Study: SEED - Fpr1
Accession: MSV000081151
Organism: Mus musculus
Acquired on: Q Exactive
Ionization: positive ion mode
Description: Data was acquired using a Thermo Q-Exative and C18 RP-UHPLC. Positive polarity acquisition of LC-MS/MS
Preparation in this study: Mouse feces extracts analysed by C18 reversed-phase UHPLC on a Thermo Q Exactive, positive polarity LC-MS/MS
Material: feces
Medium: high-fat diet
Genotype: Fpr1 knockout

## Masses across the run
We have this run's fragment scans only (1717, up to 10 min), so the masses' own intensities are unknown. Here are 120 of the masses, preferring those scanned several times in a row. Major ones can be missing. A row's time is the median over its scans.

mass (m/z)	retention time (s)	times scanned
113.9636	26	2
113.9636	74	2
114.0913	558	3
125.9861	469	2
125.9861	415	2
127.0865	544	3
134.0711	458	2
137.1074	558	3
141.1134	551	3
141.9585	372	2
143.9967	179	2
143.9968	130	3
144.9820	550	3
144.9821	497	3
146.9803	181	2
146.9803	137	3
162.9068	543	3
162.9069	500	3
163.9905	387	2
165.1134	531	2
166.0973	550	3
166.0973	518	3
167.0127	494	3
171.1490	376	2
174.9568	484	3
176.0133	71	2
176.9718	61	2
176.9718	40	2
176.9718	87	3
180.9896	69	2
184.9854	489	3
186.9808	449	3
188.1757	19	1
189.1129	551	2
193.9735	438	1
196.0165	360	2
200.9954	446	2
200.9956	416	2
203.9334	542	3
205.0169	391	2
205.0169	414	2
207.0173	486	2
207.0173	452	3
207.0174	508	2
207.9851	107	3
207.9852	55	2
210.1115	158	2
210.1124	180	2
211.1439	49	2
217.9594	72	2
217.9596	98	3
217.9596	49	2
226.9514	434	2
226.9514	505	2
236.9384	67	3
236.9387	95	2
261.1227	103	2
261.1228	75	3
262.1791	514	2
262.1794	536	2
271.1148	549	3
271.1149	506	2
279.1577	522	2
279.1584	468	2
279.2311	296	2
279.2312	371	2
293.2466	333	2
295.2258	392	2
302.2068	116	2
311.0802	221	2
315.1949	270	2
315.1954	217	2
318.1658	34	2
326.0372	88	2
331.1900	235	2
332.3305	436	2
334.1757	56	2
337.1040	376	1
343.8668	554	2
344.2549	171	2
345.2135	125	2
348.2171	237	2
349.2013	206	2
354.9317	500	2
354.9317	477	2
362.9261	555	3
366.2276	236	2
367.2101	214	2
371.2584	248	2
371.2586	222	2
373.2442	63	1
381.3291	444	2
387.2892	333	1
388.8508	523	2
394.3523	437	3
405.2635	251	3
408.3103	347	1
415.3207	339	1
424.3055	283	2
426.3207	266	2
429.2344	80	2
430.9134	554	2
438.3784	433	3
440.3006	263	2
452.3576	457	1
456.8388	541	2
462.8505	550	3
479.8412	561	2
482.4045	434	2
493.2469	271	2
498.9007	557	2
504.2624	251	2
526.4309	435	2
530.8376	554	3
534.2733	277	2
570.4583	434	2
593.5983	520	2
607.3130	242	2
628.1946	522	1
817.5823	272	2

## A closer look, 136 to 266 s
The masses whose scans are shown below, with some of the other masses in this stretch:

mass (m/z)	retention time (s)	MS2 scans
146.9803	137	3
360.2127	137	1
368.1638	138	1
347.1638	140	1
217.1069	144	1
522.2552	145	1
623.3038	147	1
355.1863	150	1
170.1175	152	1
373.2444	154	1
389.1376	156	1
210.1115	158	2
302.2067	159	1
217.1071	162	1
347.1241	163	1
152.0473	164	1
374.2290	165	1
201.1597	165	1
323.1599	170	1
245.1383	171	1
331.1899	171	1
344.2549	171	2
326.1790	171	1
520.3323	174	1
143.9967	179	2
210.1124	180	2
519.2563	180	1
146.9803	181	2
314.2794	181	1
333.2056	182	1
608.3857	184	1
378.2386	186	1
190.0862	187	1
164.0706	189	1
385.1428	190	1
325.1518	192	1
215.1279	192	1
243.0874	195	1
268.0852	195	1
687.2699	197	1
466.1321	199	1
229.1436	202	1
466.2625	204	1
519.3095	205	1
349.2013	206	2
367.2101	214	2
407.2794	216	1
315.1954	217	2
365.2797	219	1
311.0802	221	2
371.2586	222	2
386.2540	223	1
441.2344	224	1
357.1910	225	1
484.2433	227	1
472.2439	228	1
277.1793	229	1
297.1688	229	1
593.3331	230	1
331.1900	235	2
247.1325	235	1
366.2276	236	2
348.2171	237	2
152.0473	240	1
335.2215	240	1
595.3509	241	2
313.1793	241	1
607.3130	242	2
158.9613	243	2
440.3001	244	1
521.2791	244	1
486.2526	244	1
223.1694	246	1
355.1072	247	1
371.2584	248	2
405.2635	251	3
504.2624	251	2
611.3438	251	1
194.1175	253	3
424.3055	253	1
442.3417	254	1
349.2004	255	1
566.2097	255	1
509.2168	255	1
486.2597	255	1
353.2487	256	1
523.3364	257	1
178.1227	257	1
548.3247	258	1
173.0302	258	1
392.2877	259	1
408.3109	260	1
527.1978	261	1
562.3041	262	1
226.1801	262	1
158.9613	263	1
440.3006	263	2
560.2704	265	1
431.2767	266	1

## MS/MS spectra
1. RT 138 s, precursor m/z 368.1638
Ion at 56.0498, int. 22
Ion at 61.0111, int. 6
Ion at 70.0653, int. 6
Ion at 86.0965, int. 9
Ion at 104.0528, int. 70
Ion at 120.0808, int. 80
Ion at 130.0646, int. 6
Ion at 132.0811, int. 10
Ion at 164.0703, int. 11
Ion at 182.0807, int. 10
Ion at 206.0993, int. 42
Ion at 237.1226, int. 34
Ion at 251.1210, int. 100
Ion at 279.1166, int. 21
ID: Likely formula C17H25N3O4S ([M+H]+, ion C17H26N3O4S+). (p = 0.94).
Ranked candidates for C17H25N3O4S [M+H]+:
  Met-Phe-Ala, CSCCC(N)C(=O)NC(Cc1ccccc1)C(=O)NC(C)C(=O)O 0.47
  something else 0.53
Peaks:
  56.0498 C3H6N+
  61.0111 C2H5S+
  70.0653 C4H8N+
  86.0965 C5H12N+
  104.0528 C4H10NS+
  120.0808 C8H10N+
  130.0646 C9H8N+
  132.0811 C9H10N+
  164.0703 C9H10NO2+
  182.0807 C9H12NO3+
  206.0993 C12H16NS+
  237.1226 C12H17N2O3+
  251.1210 C13H19N2OS+
  279.1166 C14H19N2O2S+ (loss of C3H7NO2)

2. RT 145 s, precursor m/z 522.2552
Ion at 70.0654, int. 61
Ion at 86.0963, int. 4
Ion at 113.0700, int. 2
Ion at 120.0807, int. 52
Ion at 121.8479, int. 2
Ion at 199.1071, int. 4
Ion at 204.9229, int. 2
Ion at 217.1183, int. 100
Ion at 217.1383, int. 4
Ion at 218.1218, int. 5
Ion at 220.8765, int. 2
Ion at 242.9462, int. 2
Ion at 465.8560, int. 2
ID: Ion formula C24H36N5O8+; adduct and structure open. (p = 0.99). Class: Polypeptides.
Peaks:
  70.0654 C4H8N+
  86.0963 C5H12N+
  120.0807 C8H10N+
  217.1183 C9H17N2O4+

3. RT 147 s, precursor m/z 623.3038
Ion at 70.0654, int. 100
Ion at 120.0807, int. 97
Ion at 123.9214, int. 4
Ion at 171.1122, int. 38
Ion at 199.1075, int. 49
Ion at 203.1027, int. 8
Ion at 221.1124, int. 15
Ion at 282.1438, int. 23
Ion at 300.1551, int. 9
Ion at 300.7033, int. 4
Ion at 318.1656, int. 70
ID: Ion formula C28H43N6O10+; adduct and structure open. (p = 0.99).
Peaks:
  70.0654 C4H8N+
  120.0807 C8H10N+
  171.1122 C8H15N2O2+
  199.1075 C9H15N2O3+
  203.1027 C8H15N2O4+
  221.1124 C8H17N2O5+
  300.1551 C13H22N3O5+
  318.1656 C13H24N3O6+

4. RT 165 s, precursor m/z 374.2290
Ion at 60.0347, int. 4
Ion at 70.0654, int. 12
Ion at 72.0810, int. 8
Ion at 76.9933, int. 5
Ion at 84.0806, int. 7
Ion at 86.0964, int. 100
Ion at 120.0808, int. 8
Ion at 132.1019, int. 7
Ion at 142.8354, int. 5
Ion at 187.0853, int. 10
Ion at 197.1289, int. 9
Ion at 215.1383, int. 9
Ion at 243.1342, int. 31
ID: Likely formula C17H31N3O6 ([M+H]+, ion C17H32N3O6+). (p = 0.96).
Peaks:
  70.0654 C4H8N+
  72.0810 C4H10N+
  84.0806 C5H10N+
  86.0964 C5H12N+
  120.0808 C8H10N+
  132.1019 C6H14NO2+
  197.1289 C10H17N2O2+
  215.1383 C10H19N2O3+
  243.1342 C11H19N2O4+

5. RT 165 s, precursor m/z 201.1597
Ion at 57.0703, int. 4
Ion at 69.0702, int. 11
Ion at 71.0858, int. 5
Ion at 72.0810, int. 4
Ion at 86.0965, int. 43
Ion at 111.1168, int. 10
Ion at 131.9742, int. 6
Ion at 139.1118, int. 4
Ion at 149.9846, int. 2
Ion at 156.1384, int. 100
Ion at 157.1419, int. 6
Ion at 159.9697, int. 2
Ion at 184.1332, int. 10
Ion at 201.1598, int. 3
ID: Ion formula C10H21N2O2+; adduct and structure open. (p = 0.96).
Peaks:
  69.0702 C5H9+
  71.0858 C5H11+
  72.0810 C4H10N+
  86.0965 C5H12N+
  111.1168 C8H15+ (loss of C2H6N2O2)
  156.1384 C9H18NO+ (loss of CH3NO)
  184.1332 C10H18NO2+ (loss of NH3)
  201.1598 precursor

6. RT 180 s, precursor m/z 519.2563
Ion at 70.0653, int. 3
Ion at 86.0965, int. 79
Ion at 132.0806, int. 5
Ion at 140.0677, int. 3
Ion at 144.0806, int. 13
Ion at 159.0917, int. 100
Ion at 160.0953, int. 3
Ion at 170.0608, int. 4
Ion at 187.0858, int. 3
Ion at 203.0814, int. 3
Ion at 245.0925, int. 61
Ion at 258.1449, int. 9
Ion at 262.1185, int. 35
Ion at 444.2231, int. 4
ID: Likely formula C24H34N6O7 ([M+H]+, ion C24H35N6O7+). (p = 0.97). Class: Polypeptides.
Ranked candidates for C24H34N6O7 [M+H]+:
  CC(C)CC(NC(=O)C(CO)NC(=O)CN)C(=O)NC(Cc1c[nH]c2ccccc12)C(=O)NCC(=O)O (in silico) 0.17
  something else 0.83
Peaks:
  86.0965 C5H12N+
  132.0806 C9H10N+
  144.0806 C10H10N+
  159.0917 C10H11N2+
  170.0608 C11H8NO+
  245.0925 C13H13N2O3+
  258.1449 C11H20N3O4+
  262.1185 C13H16N3O3+
  444.2231 C22H30N5O5+ (loss of C2H5NO2)

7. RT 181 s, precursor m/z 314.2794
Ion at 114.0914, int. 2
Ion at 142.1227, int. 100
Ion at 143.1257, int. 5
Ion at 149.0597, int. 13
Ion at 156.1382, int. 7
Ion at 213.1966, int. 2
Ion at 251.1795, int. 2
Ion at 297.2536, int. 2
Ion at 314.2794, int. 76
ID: Formula C17H35N3O2 ([M+H]+), rings plus double bonds: 2. No structure assigned.
Peaks:
  142.1227 C8H16NO+
  149.0597 C9H9O2+
  156.1382 C9H18NO+
  314.2794 precursor

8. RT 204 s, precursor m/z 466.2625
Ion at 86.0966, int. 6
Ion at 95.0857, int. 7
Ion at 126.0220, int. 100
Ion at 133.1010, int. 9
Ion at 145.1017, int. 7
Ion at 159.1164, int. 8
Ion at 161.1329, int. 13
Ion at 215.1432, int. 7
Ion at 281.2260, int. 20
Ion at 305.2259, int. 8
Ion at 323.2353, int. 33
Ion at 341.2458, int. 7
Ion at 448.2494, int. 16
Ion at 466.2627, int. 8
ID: Ion formula C25H40NO5S+; adduct and structure open. (p = 0.99). Class: Steroids and steroid derivatives.
Peaks:
  86.0966 C5H12N+
  95.0857 C7H11+
  126.0220 C2H8NO3S+
  133.1010 C10H13+
  145.1017 C11H13+
  159.1164 C12H15+
  161.1329 C12H17+
  215.1432 C15H19O+
  281.2260 C21H29+
  305.2259 C23H29+
  466.2627 precursor

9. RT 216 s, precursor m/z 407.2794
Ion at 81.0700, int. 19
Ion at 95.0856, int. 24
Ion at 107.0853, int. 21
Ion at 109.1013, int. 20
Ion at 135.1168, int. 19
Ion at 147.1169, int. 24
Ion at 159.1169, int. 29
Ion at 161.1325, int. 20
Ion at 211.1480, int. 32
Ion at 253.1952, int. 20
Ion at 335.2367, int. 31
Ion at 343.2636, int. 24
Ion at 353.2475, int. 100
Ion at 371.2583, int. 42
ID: Ion formula C24H39O5+; adduct and structure open. (p = 1.00). Class: Steroids and steroid derivatives.
Peaks:
  81.0700 C6H9+
  95.0856 C7H11+
  107.0853 C8H11+
  109.1013 C8H13+
  135.1168 C10H15+
  147.1169 C11H15+
  159.1169 C12H15+
  161.1325 C12H17+
  211.1480 C16H19+
  335.2367 C24H31O+
  343.2636 C23H35O2+ (loss of CH2O2 + H2O)
  353.2475 C24H33O2+ (loss of 3 H2O)
  371.2583 C24H35O3+ (loss of 2 H2O)

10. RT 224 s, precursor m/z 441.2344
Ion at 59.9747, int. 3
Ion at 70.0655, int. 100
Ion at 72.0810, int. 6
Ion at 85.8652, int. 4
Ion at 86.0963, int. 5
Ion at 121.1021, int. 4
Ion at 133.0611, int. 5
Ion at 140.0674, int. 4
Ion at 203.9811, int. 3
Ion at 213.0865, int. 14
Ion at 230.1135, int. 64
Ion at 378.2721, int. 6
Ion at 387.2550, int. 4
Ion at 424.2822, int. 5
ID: Likely formula C20H32N4O7 ([M+H]+, ion C20H33N4O7+). (p = 0.97).
Peaks:
  70.0655 C4H8N+
  72.0810 C4H10N+
  86.0963 C5H12N+
  133.0611 C4H9N2O3+
  213.0865 C9H13N2O4+
  230.1135 C9H16N3O4+

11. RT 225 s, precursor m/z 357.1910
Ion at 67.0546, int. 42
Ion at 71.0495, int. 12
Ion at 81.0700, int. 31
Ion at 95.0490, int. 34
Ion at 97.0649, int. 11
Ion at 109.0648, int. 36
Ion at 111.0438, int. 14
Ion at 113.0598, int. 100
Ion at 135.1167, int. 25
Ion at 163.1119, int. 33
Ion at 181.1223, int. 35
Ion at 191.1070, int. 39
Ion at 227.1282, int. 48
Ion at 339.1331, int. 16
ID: Likely formula C18H28O7 ([M+H]+, ion C18H29O7+). (p = 0.91).
Peaks:
  67.0546 C5H7+
  71.0495 C4H7O+
  81.0700 C6H9+
  95.0490 C6H7O+
  97.0649 C6H9O+
  109.0648 C7H9O+
  111.0438 C6H7O2+
  113.0598 C6H9O2+
  135.1167 C10H15+
  163.1119 C11H15O+
  181.1223 C11H17O2+
  191.1070 C12H15O2+
  227.1282 C12H19O4+

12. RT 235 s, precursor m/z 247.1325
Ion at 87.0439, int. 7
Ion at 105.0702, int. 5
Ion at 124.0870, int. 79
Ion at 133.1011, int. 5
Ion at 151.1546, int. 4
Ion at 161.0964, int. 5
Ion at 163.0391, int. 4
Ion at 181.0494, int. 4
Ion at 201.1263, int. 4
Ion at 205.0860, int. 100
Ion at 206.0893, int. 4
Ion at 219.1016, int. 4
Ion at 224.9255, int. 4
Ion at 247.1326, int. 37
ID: Ion formula C15H19O3+; adduct and structure open. This scan alone may not settle the call. (p = 0.98).
Peaks:
  87.0439 C4H7O2+
  105.0702 C8H9+
  133.1011 C10H13+
  161.0964 C11H13O+ (loss of C4H6O2)
  205.0860 C12H13O3+ (loss of C3H6)
  247.1326 precursor

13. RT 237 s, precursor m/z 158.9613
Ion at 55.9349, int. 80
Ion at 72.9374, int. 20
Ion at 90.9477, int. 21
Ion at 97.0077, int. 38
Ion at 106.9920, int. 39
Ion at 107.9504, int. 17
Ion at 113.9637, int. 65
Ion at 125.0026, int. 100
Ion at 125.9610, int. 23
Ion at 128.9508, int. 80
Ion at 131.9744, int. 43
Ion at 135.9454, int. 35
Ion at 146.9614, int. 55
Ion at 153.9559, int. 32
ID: Likely salt cluster ion. (p = 0.80)

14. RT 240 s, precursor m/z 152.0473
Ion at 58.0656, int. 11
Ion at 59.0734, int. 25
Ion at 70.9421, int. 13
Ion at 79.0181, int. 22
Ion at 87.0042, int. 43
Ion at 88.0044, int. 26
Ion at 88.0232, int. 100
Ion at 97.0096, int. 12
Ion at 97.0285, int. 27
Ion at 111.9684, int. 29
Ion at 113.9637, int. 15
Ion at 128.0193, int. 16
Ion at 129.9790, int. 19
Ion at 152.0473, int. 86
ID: Tentative composition C6H11KNO+. This ion alone may not settle the call. Much of the strong signal is not assigned to this ion.

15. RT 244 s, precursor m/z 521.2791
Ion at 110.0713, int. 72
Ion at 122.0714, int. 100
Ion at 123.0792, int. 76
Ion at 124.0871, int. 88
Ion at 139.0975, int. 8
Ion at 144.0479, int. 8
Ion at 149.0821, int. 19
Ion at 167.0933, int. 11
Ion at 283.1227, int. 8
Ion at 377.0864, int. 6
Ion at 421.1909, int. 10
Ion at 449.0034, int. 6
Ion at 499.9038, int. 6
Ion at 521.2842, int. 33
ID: Fragments with one fitting formula: 149.0821 C7H9N4+, 139.0975 C6H11N4+, 124.0871 C6H10N3+, 122.0714 C6H8N3+, 110.0713 C5H8N3+. Possible markers: 110.0713 (histidine immonium). Candidate ion formulas, none certain: C26H41N4O5S+, score 0.13.

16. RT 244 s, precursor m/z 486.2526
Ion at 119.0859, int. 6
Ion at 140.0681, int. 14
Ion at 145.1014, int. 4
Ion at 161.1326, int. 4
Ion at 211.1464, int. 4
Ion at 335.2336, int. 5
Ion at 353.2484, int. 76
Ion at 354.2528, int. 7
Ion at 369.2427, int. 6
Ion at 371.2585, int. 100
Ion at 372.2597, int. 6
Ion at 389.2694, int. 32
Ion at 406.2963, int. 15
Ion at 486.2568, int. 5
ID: Likely formula C24H36O7S ([M+NH4]+, ion C24H40NO7S+).

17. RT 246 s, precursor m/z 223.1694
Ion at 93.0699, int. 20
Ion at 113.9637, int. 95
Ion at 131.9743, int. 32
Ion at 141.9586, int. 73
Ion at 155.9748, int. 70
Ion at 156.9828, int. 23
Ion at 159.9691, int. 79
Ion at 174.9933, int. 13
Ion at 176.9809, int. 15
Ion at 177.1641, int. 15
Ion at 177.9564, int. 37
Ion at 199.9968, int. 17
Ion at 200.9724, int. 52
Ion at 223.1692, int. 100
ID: Ion formula C14H23O2+; adduct and structure open. This scan alone may not settle the call. Much of the strong signal is not assigned to this ion.

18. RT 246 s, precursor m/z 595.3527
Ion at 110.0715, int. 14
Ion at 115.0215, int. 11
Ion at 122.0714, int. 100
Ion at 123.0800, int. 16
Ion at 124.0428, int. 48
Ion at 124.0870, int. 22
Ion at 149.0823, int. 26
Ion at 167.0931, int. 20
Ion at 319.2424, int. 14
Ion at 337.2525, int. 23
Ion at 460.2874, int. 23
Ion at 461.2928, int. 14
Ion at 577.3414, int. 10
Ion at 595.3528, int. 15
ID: Mass differences fit H2O to 577.3414. Fragments with one fitting formula: 149.0823 C7H9N4+, 124.0870 C6H10N3+, 122.0714 C6H8N3+, 110.0715 C5H8N3+.

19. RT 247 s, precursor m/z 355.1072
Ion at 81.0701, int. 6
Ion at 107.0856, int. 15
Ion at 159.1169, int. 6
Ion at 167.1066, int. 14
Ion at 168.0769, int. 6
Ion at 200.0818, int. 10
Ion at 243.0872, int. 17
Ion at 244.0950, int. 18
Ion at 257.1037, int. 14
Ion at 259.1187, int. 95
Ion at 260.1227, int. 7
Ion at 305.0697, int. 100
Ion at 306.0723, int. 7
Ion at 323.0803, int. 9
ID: Likely formula C14H18N4O5S ([M+H]+, ion C14H19N4O5S+). (p = 0.84).
Peaks:
  81.0701 C6H9+
  107.0856 C8H11+
  159.1169 C12H15+
  167.1066 C10H15O2+
  168.0769 C7H10N3O2+
  200.0818 C11H10N3O+
  243.0872 C12H11N4O2+
  244.0950 C12H12N4O2+•
  257.1037 C13H13N4O2+
  259.1187 C13H15N4O2+ (loss of CH4O3S)
  305.0697 C13H13N4O3S+
  323.0803 C13H15N4O4S+ (loss of CH4O)

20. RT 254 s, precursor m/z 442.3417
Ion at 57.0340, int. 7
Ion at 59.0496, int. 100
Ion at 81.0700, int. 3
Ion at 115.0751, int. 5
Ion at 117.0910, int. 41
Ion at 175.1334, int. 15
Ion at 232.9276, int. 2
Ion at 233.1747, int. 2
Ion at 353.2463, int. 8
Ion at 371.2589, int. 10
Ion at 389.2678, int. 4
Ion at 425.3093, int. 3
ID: Fragments with one fitting formula: 117.0910 C6H13O2+, 115.0751 C6H11O2+, 59.0496 C3H7O+, 57.0340 C3H5O+.

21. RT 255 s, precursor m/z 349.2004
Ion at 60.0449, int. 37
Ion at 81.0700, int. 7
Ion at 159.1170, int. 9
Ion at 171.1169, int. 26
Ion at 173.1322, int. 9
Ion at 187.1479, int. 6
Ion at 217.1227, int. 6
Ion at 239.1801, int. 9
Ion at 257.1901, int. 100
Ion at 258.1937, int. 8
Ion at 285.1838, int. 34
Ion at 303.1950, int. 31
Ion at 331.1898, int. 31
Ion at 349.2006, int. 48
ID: Likely formula C20H28O5 ([M+H]+, ion C20H29O5+). (p = 0.87).
Ranked candidates for C20H28O5 [M+H]+:
  Gibberellin A53, C=C1CC23CC1(O)CCC2C1(C)CCCC(C)(C(=O)O)C1C3C(=O)O 0.18
  C=C1CC23CC1CCC2C1(CO)CCCC(C)(C(=O)O)C1C3C(=O)O 0.09
  C=C1CC23CCC1(O)CC2C1(C)CCCC(C)(C(=O)O)C1C3C(=O)O 0.04
  Gibberellin A14, C=C1CC23CC1CCC2C1(C)CCC(O)C(C)(C(=O)O)C1C3C(=O)O 0.04
  C=C1CC23CC1CCC2C1(C)CCCC(C)(C(=O)O)C1(O)C3C(=O)O 0.04
  something else 0.61
Peaks:
  81.0700 C6H9+
  159.1170 C12H15+
  171.1169 C13H15+
  173.1322 C13H17+
  187.1479 C14H19+
  217.1227 C14H17O2+
  239.1801 C18H23+
  257.1901 C18H25O+ (loss of C2H4O4)
  285.1838 C19H25O2+ (loss of CH2O2 + H2O)
  303.1950 C19H27O3+ (loss of CH2O2)
  331.1898 C20H27O4+ (loss of H2O)
  349.2006 precursor

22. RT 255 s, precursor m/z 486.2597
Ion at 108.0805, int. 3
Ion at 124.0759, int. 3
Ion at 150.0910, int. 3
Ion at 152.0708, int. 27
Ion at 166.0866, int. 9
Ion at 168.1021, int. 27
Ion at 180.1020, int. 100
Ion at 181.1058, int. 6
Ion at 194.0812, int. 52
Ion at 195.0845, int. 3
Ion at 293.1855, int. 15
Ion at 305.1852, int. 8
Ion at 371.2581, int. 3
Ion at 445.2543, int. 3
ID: Likely formula C26H35N3O6 ([M+H]+, ion C26H36N3O6+). (p = 0.81).
Ranked candidates for C26H35N3O6 [M+H]+:
  CCC1C(=O)NC(Cc2[nH]c(Cc3[nH]c(C=O)c(C)c3CCC(=O)O)c(CCC(=O)O)c2C)C1C (in silico) 0.12
  something else 0.88
Peaks:
  152.0708 C8H10NO2+
  166.0866 C9H12NO2+
  168.1021 C9H14NO2+
  180.1020 C10H14NO2+
  194.0812 C10H12NO3+
  293.1855 C16H25N2O3+
  305.1852 C17H25N2O3+

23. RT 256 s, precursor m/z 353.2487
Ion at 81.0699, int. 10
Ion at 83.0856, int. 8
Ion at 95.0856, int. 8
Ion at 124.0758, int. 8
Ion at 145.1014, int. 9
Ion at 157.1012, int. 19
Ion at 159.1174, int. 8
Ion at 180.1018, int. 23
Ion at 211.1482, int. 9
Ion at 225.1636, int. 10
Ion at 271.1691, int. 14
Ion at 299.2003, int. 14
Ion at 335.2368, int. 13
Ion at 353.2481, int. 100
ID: Ion formula C24H33O2+; adduct and structure open. This scan alone may not settle the call. (p = 0.92).
Peaks:
  81.0699 C6H9+
  83.0856 C6H11+
  95.0856 C7H11+
  145.1014 C11H13+
  157.1012 C12H13+
  159.1174 C12H15+
  211.1482 C16H19+
  225.1636 C17H21+
  271.1691 C18H23O2+ (loss of C6H10)
  299.2003 C20H27O2+ (loss of C4H6)
  335.2368 C24H31O+ (loss of H2O)
  353.2481 precursor

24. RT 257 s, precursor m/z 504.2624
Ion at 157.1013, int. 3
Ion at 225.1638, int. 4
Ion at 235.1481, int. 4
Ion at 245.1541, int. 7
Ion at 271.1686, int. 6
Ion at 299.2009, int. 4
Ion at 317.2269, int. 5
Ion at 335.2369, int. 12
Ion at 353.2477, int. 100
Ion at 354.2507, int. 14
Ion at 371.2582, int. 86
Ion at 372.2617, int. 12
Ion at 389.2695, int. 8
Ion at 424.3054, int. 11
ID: Likely formula C24H38O8S ([M+NH4]+, ion C24H42NO8S+).

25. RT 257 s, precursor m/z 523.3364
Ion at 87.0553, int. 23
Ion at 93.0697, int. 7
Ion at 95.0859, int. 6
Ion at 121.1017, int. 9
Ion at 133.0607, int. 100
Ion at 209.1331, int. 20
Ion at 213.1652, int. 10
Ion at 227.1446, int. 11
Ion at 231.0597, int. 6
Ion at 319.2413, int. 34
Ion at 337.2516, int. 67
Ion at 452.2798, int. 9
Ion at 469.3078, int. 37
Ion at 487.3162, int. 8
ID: Formula C28H46N2O7, ion [M+H]+. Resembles Asn-CA (CC(CCC(=O)NC(CC(N)=O)C(=O)O)C1CCC2C3C(O)CC4CC(O)CCC4(C)C3CC(O)C12C) but not peak for peak; possibly an isomer.
Peaks:
  87.0553 C3H7N2O+
  93.0697 C7H9+
  95.0859 C7H11+
  121.1017 C9H13+
  133.0607 C4H9N2O3+
  209.1331 C16H17+
  452.2798 C28H38NO4+
  469.3078 C28H41N2O4+ (loss of 3 H2O)
  487.3162 C28H43N2O5+ (loss of 2 H2O)

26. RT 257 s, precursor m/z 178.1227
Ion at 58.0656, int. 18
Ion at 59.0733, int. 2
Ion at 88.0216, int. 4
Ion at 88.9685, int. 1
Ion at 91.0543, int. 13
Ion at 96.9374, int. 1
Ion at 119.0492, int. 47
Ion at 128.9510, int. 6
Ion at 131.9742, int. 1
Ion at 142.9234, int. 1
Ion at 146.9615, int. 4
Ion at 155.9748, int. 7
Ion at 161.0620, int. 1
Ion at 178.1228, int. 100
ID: [M]+ of C11H16NO, probably trimethyl(phenacyl)azanium, C[N+](C)(C)CC(=O)c1ccccc1. This scan alone may not settle the call. (p = 0.72).
Ranked candidates for C11H16NO [M]+:
  trimethyl(phenacyl)azanium, C[N+](C)(C)CC(=O)c1ccccc1 0.72
  something else 0.28
Peaks:
  58.0656 C3H8N+ dimethyliminium
  91.0543 C7H7+ (loss of C4H9NO)
  119.0492 C8H7O+ (loss of C3H9N)
  178.1228 precursor

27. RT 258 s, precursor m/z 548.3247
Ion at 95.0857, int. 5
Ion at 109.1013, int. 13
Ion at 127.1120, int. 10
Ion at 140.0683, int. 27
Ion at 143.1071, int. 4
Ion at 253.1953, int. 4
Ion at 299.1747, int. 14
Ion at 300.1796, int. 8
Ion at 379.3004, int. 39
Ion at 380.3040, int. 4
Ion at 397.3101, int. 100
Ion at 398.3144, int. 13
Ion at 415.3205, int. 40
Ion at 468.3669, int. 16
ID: Tentative composition C27H50NO8S+.

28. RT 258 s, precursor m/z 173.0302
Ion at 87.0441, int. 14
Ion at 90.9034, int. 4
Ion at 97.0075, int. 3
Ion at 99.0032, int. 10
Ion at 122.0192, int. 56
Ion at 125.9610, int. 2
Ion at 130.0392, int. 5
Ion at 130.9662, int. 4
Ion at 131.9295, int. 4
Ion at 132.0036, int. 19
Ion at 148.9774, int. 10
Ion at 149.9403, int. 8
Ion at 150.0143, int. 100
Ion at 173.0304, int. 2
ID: Likely inorganic or metal-containing ion. This scan alone may not settle the call. (p = 0.78)

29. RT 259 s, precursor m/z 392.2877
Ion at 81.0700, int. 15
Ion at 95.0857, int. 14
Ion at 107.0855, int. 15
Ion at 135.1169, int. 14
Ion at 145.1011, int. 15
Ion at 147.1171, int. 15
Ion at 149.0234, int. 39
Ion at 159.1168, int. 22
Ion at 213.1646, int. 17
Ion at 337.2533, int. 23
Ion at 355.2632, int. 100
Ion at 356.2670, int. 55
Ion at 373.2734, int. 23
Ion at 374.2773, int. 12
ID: [M+H]+ of C24H38O4; probably 12-Ketolithocholic acid, CC(CCC(=O)O)C1CCC2C3CCC4CC(O)CCC4(C)C3CC(=O)C12C or a near isomer. (p = 0.78) Class: Steroids and steroid derivatives. What was isolated is the M+1 isotope of that ion.

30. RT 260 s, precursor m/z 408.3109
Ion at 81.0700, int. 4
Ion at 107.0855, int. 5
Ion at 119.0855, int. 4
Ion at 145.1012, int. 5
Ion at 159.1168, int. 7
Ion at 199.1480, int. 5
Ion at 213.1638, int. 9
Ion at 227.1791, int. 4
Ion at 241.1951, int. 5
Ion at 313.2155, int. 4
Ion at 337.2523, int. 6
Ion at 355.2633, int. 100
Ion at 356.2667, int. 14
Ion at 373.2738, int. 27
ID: Tentatively 7alpha-hydroxy-3-oxo-5beta-cholan-24-oate, CC(CCC(=O)O)C1CCC2C3C(O)CC4CC(=O)CCC4(C)C3CCC12C or a related isomer (C24H38O4, [M+NH4]+). (p = 0.69). Class: Steroids and steroid derivatives.
Peaks:
  81.0700 C6H9+
  107.0855 C8H11+
  119.0855 C9H11+
  145.1012 C11H13+
  159.1168 C12H15+
  199.1480 C15H19+
  213.1638 C16H21+
  313.2155 C21H29O2+
  337.2523 C24H33O+
  355.2633 C24H35O2+ (loss of 2 H2O + NH3)
  373.2738 C24H37O3+ (loss of H2O + NH3)

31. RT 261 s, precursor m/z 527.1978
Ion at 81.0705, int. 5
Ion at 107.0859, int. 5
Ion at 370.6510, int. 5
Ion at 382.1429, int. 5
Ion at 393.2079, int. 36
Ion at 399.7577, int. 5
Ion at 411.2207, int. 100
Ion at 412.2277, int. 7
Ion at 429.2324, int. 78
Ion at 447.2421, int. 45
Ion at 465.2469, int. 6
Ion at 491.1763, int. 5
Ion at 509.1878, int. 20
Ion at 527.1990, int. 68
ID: Mass differences fit H2O to 509.1878, SO3 to 447.2421. Fragments with one fitting formula: 81.0705 C6H9+. Candidate ion formulas, none certain: C25H36ClN2O6S+, score 0.10; C31H31N2O4S+, score 0.10.

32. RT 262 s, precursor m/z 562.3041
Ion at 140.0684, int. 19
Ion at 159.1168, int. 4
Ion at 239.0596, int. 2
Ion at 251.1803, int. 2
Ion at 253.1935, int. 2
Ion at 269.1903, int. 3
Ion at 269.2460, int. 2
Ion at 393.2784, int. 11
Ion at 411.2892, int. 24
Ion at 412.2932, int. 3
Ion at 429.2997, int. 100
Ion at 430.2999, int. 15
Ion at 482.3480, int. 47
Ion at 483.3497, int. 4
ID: Ion formula C27H48NO9S+; adduct and structure open. This scan alone may not settle the call.

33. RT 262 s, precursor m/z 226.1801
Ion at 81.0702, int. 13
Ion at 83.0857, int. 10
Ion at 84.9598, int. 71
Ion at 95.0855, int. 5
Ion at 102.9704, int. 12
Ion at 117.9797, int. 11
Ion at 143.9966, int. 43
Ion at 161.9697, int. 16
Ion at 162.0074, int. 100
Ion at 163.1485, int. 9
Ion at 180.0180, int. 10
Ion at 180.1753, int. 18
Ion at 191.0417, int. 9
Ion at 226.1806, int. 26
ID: Tentative composition C13H24NO2+. Much of the strong signal is not assigned to this ion.

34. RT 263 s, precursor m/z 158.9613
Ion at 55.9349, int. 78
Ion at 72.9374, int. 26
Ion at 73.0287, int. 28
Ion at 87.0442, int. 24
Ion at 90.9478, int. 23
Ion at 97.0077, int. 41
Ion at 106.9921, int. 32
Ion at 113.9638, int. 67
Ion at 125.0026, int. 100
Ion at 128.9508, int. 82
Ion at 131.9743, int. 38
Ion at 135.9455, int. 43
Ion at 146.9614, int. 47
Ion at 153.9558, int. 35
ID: Likely salt cluster ion. (p = 0.80)

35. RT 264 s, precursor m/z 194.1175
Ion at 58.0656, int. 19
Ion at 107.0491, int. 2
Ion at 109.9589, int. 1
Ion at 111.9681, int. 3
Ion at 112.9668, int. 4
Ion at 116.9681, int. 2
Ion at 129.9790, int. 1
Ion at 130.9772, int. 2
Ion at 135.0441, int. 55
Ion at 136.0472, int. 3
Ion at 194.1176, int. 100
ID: [M]+ of C11H16NO2; best candidate, uncertain: (4-carboxyphenyl)methyl-trimethylazanium, C[N+](C)(C)Cc1ccc(C(=O)O)cc1. (p = 0.57).
Ranked candidates for C11H16NO2 [M]+:
  (4-carboxyphenyl)methyl-trimethylazanium, C[N+](C)(C)Cc1ccc(C(=O)O)cc1 0.57
  (3-carboxyphenyl)methyl-trimethylazanium, C[N+](C)(C)Cc1cccc(C(=O)O)c1 0.06
  something else 0.37
Peaks:
  58.0656 C3H8N+
  135.0441 C8H7O2+ (loss of C3H9N)
  194.1176 precursor

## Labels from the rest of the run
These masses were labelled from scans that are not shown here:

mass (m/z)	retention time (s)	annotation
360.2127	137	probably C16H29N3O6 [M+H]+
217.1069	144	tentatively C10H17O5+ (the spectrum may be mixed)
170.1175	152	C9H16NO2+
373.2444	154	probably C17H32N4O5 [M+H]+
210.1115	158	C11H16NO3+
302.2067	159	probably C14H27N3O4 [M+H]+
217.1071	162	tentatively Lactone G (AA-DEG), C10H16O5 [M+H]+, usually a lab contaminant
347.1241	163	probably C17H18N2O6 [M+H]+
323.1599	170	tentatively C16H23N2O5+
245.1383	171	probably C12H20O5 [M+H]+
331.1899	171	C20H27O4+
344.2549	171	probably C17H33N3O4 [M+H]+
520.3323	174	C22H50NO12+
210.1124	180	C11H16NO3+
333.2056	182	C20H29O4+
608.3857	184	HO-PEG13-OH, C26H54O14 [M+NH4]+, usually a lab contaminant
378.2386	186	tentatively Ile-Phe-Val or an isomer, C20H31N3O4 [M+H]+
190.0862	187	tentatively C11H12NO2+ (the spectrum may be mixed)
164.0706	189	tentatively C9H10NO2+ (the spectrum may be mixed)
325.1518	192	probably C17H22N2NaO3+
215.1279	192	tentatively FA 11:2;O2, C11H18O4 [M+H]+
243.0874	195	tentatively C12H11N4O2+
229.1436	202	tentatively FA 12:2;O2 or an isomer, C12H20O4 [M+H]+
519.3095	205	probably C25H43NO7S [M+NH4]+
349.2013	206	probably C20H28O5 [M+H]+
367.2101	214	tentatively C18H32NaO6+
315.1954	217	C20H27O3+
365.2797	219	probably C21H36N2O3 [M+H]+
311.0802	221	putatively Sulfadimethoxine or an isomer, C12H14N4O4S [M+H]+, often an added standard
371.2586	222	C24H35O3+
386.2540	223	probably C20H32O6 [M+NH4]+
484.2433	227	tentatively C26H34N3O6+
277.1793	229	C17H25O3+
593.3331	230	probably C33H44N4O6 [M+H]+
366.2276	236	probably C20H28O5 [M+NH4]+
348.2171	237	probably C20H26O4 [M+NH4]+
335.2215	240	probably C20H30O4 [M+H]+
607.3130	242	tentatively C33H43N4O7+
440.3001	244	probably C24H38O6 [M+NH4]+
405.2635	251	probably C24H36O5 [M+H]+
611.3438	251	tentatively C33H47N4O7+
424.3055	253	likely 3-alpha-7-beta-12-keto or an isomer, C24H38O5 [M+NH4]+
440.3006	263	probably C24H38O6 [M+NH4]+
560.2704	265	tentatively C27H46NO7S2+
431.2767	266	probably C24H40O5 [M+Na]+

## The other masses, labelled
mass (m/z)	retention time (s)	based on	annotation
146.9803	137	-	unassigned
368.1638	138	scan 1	probably C17H25N3O4S [M+H]+
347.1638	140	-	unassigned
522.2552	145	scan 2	C24H36N5O8+
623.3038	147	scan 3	C28H43N6O10+
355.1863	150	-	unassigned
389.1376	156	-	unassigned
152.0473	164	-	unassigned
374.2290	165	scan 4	probably C17H31N3O6 [M+H]+
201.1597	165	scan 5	C10H21N2O2+
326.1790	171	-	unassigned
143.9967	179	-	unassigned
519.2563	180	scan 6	probably C24H34N6O7 [M+H]+
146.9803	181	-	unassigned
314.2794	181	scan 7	probably C17H35N3O2 [M+H]+
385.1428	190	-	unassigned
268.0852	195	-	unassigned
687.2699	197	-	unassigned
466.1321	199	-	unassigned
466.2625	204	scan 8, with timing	probably [M+H-2H2O]+ of the molecule that gives 519.3095 (C25H43NO7S)
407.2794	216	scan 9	C24H39O5+
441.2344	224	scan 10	probably C20H32N4O7 [M+H]+
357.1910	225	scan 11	probably C18H28O7 [M+H]+
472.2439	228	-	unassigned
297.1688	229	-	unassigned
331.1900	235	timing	probably [M+H-H2O]+ of the molecule that gives 366.2276 (C20H28O5)
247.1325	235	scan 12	probably C15H19O3+
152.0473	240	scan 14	tentatively C6H11KNO+ (the spectrum may be mixed)
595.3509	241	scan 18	unassigned
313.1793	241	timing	probably [M+H-2H2O]+ of the molecule that gives 366.2276 (C20H28O5)
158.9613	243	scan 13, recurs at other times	probably a salt cluster ion (perhaps background, or a peak's tail)
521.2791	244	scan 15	unassigned
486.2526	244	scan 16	probably C24H36O7S [M+NH4]+
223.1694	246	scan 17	probably C14H23O2+ (the spectrum may be mixed)
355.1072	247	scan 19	probably C14H18N4O5S [M+H]+
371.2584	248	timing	probably [M+H-2H2O]+ of the molecule that gives 424.3055 (likely 3-alpha-7-beta-12-keto or an isomer)
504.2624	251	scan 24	probably C24H38O8S [M+NH4]+
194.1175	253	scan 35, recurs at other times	tentatively (4-carboxyphenyl)methyl-trimethylazanium, C11H16NO2 [M]+, usually a lab contaminant (perhaps background, or a peak's tail)
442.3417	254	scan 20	unassigned
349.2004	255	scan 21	probably C20H28O5 [M+H]+
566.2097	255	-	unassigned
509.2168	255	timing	probably [M+Na]+ of the molecule that gives 504.2624 (C24H38O8S)
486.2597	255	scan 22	probably C26H35N3O6 [M+H]+
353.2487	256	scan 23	probably C24H33O2+
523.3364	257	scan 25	tentatively Asn-CA or an isomer, C28H46N2O7 [M+H]+
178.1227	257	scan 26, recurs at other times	likely trimethyl(phenacyl)azanium, C11H16NO [M]+ (perhaps background, or a peak's tail)
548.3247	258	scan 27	tentatively C27H50NO8S+
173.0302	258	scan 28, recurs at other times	probably an inorganic or metal-containing ion (perhaps background, or a peak's tail)
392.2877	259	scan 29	perhaps an isotope peak of C24H39O4+
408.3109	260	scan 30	tentatively 7alpha-hydroxy-3-oxo-5beta-cholan-24-oate or an isomer, C24H38O4 [M+NH4]+
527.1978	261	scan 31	unassigned
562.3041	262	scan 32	probably C27H48NO9S+
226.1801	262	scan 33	tentatively C13H24NO2+ (the spectrum may be mixed)
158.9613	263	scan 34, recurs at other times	probably a salt cluster ion (perhaps background, or a peak's tail)

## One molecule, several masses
- At 205 s, 2 masses probably come from one molecule, C25H43NO7S: 519.3095 [M+NH4]+ and 466.2625 [M+H-2H2O]+.
- At 236 s, 3 masses probably come from one molecule, C20H28O5: 366.2276 [M+NH4]+, 331.1900 [M+H-H2O]+ and 313.1793 [M+H-2H2O]+.
- At 251 s, 2 masses probably come from one molecule, C24H38O8S: 504.2624 [M+NH4]+ and 509.2168 [M+Na]+.
- At 253 s, 2 masses probably come from one molecule, likely 3-alpha-7-beta-12-keto or an isomer (C24H38O5): 424.3055 [M+NH4]+ and 371.2584 [M+H-2H2O]+.